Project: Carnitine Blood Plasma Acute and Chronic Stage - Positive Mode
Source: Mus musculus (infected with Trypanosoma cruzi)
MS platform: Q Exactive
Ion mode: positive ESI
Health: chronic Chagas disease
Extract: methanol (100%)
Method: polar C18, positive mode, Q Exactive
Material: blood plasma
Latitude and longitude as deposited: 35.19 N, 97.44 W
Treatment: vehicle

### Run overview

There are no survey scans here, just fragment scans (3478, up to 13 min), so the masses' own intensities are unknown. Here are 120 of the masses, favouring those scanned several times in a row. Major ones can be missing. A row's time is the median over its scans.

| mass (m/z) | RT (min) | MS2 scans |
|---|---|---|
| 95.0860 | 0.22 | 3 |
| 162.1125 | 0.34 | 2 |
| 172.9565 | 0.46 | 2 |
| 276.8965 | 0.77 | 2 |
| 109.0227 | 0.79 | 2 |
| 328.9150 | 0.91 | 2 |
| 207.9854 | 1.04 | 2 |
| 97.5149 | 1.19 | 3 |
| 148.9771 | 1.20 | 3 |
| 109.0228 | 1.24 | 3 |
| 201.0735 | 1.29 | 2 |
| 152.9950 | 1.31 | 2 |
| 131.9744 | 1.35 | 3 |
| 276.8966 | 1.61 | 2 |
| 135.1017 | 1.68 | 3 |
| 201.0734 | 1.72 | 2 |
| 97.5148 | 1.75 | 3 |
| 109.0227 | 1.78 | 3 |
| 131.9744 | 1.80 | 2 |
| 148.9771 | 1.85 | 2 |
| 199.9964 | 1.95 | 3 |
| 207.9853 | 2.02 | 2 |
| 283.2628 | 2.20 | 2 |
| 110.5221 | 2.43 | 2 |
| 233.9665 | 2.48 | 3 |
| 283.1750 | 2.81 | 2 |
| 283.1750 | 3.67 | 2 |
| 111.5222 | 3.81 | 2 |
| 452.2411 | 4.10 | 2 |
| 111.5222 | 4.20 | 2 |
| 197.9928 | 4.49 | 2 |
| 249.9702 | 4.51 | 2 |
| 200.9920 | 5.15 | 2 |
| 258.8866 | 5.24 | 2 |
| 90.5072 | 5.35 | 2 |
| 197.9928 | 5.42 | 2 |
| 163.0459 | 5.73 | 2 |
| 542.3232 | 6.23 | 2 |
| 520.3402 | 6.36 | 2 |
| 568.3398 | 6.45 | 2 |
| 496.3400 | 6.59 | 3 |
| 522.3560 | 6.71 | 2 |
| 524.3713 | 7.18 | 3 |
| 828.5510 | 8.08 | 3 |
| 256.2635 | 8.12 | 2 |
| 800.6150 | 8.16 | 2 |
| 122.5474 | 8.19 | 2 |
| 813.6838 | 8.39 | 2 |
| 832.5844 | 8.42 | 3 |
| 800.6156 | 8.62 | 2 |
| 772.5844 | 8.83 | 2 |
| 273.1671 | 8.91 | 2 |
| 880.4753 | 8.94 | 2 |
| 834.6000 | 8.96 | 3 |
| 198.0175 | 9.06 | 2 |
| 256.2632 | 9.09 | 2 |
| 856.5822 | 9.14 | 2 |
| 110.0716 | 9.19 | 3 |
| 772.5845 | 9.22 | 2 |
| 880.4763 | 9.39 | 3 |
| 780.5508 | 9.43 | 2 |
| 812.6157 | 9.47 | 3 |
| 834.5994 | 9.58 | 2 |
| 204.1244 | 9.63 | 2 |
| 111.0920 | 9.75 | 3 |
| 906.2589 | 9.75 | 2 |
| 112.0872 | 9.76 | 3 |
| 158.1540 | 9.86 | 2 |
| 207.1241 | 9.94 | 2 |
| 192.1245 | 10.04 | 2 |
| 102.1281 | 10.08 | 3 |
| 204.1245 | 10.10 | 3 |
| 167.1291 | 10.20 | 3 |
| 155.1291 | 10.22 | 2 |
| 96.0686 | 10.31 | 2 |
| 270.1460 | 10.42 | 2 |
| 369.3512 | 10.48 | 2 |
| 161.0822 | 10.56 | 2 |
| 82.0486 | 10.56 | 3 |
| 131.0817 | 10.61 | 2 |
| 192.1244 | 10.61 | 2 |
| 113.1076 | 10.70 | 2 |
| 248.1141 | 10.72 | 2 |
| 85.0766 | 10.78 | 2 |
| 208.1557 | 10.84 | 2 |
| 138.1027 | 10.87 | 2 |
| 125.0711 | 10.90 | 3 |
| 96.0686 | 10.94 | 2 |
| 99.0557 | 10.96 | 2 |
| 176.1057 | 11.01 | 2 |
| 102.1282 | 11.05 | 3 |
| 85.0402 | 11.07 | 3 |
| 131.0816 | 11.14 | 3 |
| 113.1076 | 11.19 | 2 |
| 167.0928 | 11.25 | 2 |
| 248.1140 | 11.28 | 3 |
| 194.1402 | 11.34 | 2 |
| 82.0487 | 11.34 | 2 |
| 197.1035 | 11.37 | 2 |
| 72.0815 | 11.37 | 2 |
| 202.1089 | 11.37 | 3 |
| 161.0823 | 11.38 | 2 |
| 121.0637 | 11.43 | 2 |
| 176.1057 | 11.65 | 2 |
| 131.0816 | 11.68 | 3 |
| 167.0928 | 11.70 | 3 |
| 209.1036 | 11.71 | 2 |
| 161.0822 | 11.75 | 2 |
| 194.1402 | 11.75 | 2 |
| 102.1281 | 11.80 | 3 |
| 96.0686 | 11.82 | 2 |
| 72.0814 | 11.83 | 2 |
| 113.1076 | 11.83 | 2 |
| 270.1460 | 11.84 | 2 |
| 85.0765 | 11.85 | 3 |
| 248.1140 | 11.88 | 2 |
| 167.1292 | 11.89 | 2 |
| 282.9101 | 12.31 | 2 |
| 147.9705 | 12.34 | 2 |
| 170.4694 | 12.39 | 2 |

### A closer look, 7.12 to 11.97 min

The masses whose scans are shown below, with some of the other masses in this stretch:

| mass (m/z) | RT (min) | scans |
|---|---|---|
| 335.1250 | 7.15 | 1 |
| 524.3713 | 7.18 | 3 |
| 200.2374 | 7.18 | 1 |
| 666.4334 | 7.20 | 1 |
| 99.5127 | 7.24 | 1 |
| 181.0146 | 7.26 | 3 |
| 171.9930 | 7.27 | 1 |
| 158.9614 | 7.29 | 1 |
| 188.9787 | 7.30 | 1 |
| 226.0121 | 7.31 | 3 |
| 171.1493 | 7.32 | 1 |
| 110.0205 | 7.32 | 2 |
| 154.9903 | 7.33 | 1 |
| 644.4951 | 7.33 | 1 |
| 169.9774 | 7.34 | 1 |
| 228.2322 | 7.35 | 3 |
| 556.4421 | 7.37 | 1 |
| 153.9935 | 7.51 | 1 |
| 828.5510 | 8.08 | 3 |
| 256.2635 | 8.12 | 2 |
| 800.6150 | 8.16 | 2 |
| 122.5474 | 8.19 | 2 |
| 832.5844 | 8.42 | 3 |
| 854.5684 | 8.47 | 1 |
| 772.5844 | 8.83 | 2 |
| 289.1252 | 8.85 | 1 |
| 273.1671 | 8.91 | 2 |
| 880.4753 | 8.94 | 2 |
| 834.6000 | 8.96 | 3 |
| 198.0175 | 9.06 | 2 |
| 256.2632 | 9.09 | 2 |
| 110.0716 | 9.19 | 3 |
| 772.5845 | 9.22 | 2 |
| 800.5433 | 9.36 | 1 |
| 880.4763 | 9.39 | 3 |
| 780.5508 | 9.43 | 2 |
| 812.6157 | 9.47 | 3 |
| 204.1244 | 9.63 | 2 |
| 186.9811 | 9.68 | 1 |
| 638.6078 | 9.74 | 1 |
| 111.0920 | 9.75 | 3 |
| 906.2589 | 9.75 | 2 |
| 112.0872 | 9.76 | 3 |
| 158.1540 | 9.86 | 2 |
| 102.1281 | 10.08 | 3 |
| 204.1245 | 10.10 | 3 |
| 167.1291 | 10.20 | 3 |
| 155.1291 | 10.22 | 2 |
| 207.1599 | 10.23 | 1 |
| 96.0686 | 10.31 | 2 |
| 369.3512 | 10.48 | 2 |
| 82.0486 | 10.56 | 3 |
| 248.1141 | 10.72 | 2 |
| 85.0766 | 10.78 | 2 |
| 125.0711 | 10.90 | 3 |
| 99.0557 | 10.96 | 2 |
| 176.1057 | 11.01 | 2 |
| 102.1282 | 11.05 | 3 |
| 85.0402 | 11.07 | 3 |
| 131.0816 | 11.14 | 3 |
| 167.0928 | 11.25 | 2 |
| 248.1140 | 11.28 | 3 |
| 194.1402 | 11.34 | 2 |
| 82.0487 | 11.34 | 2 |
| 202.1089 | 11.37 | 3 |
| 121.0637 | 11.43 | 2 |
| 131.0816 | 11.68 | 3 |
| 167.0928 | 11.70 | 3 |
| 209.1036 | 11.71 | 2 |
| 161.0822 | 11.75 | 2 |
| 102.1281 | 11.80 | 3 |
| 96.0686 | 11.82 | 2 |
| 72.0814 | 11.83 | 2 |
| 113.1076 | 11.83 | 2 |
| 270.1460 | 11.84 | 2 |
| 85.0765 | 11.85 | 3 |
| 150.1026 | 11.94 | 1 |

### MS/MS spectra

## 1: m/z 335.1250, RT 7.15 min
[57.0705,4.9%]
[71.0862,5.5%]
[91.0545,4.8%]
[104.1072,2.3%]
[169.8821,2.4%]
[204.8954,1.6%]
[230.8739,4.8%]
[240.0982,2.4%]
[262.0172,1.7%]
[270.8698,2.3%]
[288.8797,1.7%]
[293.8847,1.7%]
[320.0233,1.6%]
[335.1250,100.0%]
Tentatively Benzyl butyl phthalate, CCCCOC(=O)c1ccccc1C(=O)OCc1ccccc1 or a related isomer (C19H20O4, [M+Na]+).

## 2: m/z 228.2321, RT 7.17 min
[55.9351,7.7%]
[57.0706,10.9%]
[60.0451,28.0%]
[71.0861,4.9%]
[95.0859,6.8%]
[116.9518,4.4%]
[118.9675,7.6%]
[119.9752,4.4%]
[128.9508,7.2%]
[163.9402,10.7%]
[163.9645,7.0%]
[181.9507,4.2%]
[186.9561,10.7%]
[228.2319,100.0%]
C14H30NO+; most likely C14H29NO as [M+H]+. No structure assigned.

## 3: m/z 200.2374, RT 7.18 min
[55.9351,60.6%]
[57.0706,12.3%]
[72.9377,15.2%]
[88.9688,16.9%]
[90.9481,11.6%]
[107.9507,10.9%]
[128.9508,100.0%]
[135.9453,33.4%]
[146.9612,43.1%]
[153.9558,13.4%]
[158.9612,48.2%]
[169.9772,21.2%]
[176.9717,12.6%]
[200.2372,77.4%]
Tentative composition C13H30N+. This spectrum alone may not be enough to confirm it. Some main peaks are unassigned, so the spectrum may be mixed.

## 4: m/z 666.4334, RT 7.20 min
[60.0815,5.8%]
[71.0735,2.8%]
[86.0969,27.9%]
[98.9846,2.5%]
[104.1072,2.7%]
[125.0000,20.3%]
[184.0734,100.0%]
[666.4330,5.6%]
A weak lead: PC 25:1;O2, C33H64NO10P, [M+H]+.
Assigned peaks:
  60.0815 = C3H10N+
  86.0969 = C5H12N+
  125.0000 = C2H6O4P+
  184.0734 = C5H15NO4P+
  666.4330 = C33H65NO10P+ (precursor)

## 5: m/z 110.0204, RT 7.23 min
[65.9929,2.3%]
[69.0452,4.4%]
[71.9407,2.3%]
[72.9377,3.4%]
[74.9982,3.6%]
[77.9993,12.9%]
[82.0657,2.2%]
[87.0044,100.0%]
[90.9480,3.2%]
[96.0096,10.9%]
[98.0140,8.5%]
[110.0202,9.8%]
Likely inorganic or metal-containing ion. This scan alone may not settle the call.

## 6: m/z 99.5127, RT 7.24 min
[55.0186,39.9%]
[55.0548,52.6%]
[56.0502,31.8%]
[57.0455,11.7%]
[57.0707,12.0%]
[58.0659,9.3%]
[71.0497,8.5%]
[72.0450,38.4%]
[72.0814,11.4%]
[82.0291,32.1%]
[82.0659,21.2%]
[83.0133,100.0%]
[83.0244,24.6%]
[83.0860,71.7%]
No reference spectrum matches. Formula: undetermined.

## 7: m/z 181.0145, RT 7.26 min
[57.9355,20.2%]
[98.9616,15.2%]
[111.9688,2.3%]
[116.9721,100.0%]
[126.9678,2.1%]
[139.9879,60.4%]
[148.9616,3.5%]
Likely inorganic or metal-containing ion.

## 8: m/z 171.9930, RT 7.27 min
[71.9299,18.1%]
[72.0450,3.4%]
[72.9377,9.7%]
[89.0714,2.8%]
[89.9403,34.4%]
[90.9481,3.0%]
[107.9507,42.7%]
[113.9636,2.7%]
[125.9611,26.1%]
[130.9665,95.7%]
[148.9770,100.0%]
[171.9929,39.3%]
Likely inorganic or metal-containing ion.

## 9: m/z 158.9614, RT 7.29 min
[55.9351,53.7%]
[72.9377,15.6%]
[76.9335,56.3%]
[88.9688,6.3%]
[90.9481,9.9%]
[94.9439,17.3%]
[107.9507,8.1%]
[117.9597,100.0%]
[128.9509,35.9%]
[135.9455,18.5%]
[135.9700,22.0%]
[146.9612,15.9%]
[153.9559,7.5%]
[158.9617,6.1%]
Likely salt cluster ion.

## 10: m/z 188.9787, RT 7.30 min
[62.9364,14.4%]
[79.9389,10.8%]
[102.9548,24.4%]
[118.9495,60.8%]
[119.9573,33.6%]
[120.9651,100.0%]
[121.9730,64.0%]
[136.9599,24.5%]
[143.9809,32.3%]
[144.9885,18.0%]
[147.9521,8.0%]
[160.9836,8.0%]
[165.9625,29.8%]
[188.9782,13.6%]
Likely inorganic or metal-containing ion.

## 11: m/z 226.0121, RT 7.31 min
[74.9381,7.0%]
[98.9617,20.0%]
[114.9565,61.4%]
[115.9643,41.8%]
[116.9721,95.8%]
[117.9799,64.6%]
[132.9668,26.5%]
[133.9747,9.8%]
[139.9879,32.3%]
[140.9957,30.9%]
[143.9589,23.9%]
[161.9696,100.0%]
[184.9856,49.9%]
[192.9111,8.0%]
Likely inorganic or metal-containing ion.

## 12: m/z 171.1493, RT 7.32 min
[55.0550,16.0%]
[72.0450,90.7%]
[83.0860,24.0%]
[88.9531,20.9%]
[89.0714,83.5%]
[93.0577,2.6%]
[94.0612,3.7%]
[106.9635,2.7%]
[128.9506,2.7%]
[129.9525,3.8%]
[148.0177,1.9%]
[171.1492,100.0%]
[M+H]+ of C9H18N2O; best candidate, uncertain: 3-Cyclohexyl-1,1-dimethylurea, CN(C)C(=O)NC1CCCCC1.
Assigned peaks:
  55.0550 = C4H7+
  72.0450 = C3H6NO+
  83.0860 = C6H11+
  89.0714 = C3H9N2O+
  171.1492 = C9H19N2O+ (precursor)
Chance of each structure for C9H18N2O [M+H]+:
  55% 3-Cyclohexyl-1,1-dimethylurea, CN(C)C(=O)NC1CCCCC1
  45% something else

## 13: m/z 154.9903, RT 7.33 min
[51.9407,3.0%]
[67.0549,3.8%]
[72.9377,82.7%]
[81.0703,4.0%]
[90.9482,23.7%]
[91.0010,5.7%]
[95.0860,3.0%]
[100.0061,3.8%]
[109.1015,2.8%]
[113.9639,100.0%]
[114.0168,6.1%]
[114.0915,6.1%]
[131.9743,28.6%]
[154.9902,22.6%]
Likely inorganic or metal-containing ion.

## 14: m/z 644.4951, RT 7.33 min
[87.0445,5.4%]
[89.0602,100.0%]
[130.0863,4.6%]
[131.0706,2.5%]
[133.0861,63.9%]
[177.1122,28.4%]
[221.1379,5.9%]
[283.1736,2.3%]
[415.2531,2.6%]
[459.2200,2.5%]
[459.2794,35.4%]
C32H70NO11+; most likely C32H66O11 as [M+NH4]+. No structure assigned.
Assigned peaks:
  87.0445 = C4H7O2+
  89.0602 = C4H9O2+
  133.0861 = C6H13O3+
  177.1122 = C8H17O4+
  459.2794 = C20H43O11+
Chance of each structure for C32H66O11 [M+NH4]+:
  37% CCCCCCCCCCCCOCCOCCOCCOCCOCCOCCOCCOCCOCCOCCO
  6% CC(C)CC(C)CC(CC(C)C)OCCOCCOCCOCCOCCOCCOCCOCCOCCOCCO
  4% CCCCCCCCCCC(C)OCCOCCOCCOCCOCCOCCOCCOCCOCCOCCO (in silico)
  53% something else

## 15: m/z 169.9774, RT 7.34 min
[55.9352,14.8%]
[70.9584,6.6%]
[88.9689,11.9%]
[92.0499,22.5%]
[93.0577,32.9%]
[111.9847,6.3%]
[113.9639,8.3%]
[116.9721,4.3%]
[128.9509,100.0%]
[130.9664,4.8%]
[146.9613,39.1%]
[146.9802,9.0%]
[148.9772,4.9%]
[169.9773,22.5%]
Likely inorganic or metal-containing ion.

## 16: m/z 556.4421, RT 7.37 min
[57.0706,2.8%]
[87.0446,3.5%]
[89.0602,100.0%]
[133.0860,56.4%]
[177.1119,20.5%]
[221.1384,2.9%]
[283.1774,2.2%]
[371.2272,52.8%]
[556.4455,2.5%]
[M+NH4]+ of C28H58O9; probably Octaethylene glycol monododecyl ether, CCCCCCCCCCCCOCCOCCOCCOCCOCCOCCOCCOCCO or a near isomer. Likely class: Organooxygen compounds.
Assigned peaks:
  89.0602 = C4H9O2+
  133.0860 = C6H13O3+
  177.1119 = C8H17O4+
  371.2272 = C16H35O9+
  556.4455 = C28H62NO9+ (precursor)

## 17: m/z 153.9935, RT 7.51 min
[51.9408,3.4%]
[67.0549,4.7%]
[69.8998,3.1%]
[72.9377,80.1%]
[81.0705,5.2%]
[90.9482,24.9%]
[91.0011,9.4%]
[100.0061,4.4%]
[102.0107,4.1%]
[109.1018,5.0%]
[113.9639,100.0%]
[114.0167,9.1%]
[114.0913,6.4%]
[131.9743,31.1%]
Likely iron adduct ion: FeC3H6N4+.

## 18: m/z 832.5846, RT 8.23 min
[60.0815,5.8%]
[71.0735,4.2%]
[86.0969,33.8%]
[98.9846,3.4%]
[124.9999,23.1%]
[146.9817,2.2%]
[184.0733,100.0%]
Lipid PC 40:7 (C48H82NO8P, [M+H]+); chains and positions are not fixed.
Assigned peaks:
  60.0815 = C3H10N+
  86.0969 = C5H12N+
  124.9999 = C2H6O4P+
  184.0733 = C5H15NO4P+

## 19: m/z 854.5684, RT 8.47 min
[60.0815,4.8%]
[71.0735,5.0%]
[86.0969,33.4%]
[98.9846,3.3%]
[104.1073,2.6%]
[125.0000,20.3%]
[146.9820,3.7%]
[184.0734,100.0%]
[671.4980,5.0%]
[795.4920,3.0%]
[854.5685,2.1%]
This mass peaks at the same time as that of scan 18, and together they fit one molecule, C48H82NO8P, as [M+H]+ there and [M+Na]+ here. So this ion is probably C48H82NNaO8P+.
Assigned peaks:
  60.0815 = C3H10N+
  86.0969 = C5H12N+
  854.5685 = C48H82NNaO8P+ (precursor)

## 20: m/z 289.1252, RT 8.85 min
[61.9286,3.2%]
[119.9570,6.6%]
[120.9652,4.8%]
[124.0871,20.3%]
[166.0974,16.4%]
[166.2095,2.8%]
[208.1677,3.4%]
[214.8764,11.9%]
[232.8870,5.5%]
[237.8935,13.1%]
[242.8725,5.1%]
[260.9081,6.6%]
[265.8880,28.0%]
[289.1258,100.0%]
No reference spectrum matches. Formula: undetermined. By mass alone: 166.0974 C8H12N3O+.

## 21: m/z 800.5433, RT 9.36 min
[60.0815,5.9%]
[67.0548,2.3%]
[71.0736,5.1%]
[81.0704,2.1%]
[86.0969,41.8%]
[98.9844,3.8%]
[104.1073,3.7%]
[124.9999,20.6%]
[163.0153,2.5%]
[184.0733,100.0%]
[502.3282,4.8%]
C43H79NO10P+; most likely C43H78NO10P as [M+H]+. No structure assigned.
Assigned peaks:
  60.0815 = C3H10N+
  86.0969 = C5H12N+
  124.9999 = C2H6O4P+
  184.0733 = C5H15NO4P+

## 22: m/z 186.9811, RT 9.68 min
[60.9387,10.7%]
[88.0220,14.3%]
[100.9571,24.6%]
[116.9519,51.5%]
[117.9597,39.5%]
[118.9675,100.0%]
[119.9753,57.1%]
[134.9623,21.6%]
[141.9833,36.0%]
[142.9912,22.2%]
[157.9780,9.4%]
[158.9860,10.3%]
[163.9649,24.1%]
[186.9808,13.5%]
Likely inorganic or metal-containing ion.

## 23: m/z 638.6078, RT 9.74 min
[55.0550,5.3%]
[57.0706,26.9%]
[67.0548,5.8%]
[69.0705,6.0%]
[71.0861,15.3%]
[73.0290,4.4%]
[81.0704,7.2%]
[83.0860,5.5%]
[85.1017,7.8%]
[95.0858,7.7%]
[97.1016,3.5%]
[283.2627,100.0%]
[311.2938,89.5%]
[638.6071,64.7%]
Ion formula C40H80NO4+; adduct and structure open.
Assigned peaks:
  55.0550 = C4H7+
  57.0706 = C4H9+
  67.0548 = C5H7+
  69.0705 = C5H9+
  71.0861 = C5H11+
  73.0290 = C3H5O2+
  81.0704 = C6H9+
  83.0860 = C6H11+
  85.1017 = C6H13+
  95.0858 = C7H11+
  283.2627 = C18H35O2+
  638.6071 = C40H80NO4+ (precursor)

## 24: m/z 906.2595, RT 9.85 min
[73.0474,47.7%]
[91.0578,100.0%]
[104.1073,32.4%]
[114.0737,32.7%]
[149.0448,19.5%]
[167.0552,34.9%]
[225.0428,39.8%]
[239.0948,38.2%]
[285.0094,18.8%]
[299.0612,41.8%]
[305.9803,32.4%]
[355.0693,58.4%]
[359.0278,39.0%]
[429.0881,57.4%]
Likely siloxane background ion.

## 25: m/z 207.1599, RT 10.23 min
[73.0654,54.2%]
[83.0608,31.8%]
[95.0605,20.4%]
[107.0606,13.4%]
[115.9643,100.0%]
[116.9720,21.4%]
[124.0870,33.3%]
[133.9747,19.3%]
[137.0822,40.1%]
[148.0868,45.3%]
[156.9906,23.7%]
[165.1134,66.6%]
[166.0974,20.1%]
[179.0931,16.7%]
Tentative composition C10H23O4+. This spectrum alone may not be enough to confirm it. Some main peaks are unassigned, so the spectrum may be mixed.

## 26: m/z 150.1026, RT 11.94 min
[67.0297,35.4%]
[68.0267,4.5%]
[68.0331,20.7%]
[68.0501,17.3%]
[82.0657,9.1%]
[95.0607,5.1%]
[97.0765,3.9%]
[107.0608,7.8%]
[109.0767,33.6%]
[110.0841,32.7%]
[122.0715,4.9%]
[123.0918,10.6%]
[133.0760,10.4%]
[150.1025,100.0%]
Ion formula C8H12N3+; adduct and structure open.
Assigned peaks:
  67.0297 = C3H3N2+
  68.0501 = C4H6N+
  82.0657 = C5H8N+
  95.0607 = C5H7N2+
  97.0765 = C5H9N2+
  107.0608 = C6H7N2+
  109.0767 = C6H9N2+
  122.0715 = C6H8N3+
  123.0918 = C7H11N2+
  133.0760 = C8H9N2+
  150.1025 = C8H12N3+ (precursor)

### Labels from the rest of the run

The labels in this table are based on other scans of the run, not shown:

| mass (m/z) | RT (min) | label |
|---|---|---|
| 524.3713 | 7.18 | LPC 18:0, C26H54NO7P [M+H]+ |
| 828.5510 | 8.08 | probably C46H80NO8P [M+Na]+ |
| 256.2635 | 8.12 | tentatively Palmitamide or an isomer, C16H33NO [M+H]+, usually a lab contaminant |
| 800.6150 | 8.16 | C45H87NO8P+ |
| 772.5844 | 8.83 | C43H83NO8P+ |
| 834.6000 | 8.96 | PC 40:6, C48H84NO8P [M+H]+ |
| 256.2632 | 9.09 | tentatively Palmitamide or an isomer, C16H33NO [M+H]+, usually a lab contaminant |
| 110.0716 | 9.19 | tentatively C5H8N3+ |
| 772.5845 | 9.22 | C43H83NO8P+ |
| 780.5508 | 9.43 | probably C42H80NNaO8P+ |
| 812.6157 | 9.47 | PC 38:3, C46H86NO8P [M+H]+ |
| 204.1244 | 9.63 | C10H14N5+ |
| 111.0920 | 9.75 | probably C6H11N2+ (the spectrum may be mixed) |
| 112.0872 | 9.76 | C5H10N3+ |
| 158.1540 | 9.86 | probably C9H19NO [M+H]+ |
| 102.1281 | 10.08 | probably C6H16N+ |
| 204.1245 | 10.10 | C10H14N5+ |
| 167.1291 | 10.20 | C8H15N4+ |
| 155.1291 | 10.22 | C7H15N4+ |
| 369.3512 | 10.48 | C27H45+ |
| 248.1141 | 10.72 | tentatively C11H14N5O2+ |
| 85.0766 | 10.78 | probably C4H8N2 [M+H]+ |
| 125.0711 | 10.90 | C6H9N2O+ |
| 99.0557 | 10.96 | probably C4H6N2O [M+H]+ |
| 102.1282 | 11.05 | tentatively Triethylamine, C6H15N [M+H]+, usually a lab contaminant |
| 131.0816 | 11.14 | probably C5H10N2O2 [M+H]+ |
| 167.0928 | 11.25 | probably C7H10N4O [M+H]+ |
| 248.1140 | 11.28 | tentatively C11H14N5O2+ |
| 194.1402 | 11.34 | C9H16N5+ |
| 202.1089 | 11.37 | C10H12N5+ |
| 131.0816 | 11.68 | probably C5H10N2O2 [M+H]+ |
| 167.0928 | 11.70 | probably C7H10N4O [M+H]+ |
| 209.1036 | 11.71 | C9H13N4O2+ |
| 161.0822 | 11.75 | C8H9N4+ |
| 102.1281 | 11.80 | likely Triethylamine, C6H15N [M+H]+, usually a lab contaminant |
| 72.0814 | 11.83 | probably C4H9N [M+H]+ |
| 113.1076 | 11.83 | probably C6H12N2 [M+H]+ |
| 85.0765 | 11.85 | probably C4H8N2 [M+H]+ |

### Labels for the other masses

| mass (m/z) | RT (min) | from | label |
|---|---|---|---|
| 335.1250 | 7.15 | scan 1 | tentatively Benzyl butyl phthalate or an isomer, C19H20O4 [M+Na]+, usually a lab contaminant |
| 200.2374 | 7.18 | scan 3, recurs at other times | tentatively C13H30N+ (the spectrum may be mixed) (perhaps background, or a peak's tail) |
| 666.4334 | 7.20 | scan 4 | tentatively PC 25:1;O2, C33H64NO10P [M+H]+ |
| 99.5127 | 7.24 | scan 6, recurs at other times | unknown (perhaps background, or a peak's tail) |
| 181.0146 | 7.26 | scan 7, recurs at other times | probably an inorganic or metal-containing ion (perhaps background, or a peak's tail) |
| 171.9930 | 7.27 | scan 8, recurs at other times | probably an inorganic or metal-containing ion (perhaps background, or a peak's tail) |
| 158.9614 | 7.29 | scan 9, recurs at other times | probably a salt cluster ion (perhaps background, or a peak's tail) |
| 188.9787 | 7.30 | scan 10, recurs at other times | probably an inorganic or metal-containing ion (perhaps background, or a peak's tail) |
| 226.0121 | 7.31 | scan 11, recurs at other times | probably an inorganic or metal-containing ion (perhaps background, or a peak's tail) |
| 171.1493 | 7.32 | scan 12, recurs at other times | tentatively 3-Cyclohexyl-1,1-dimethylurea, C9H18N2O [M+H]+ (perhaps background, or a peak's tail) |
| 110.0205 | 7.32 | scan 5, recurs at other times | probably an inorganic or metal-containing ion (perhaps background, or a peak's tail) |
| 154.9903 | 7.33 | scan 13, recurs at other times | probably an inorganic or metal-containing ion (perhaps background, or a peak's tail) |
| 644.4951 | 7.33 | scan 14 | probably C32H66O11 [M+NH4]+, in a PEG-type series, so probably a contaminant |
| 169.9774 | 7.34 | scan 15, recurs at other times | probably an inorganic or metal-containing ion (perhaps background, or a peak's tail) |
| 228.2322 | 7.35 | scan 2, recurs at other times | probably C14H29NO [M+H]+ (perhaps background, or a peak's tail) |
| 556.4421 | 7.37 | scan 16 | likely Octaethylene glycol monododecyl ether or an isomer, C28H58O9 [M+NH4]+, usually a lab contaminant |
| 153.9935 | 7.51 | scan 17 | probably an iron adduct ion |
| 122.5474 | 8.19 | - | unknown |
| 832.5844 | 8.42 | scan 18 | PC 40:7, C48H82NO8P [M+H]+ |
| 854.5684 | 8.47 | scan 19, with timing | probably [M+Na]+ of the molecule that gives 832.5844 (PC 40:7) |
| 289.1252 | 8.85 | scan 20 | unknown |
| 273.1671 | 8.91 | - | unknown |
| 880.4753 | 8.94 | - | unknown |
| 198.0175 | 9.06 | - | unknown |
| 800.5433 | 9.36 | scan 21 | probably C43H78NO10P [M+H]+ |
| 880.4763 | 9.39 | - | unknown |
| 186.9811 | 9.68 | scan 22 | probably an inorganic or metal-containing ion |
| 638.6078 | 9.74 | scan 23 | C40H80NO4+ |
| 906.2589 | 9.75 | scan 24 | probably a siloxane background ion |
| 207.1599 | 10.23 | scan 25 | tentatively C10H23O4+ (the spectrum may be mixed) |
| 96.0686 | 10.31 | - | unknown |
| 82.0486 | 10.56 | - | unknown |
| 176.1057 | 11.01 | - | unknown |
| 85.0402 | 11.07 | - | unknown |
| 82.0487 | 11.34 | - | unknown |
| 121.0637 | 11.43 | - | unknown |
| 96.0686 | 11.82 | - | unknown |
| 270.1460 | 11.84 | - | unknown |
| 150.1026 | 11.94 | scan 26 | C8H12N3+ |

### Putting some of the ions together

- At 8.42 min, 2 masses probably come from one molecule, PC 40:7 (C48H82NO8P): 832.5844 [M+H]+ and 854.5684 [M+Na]+.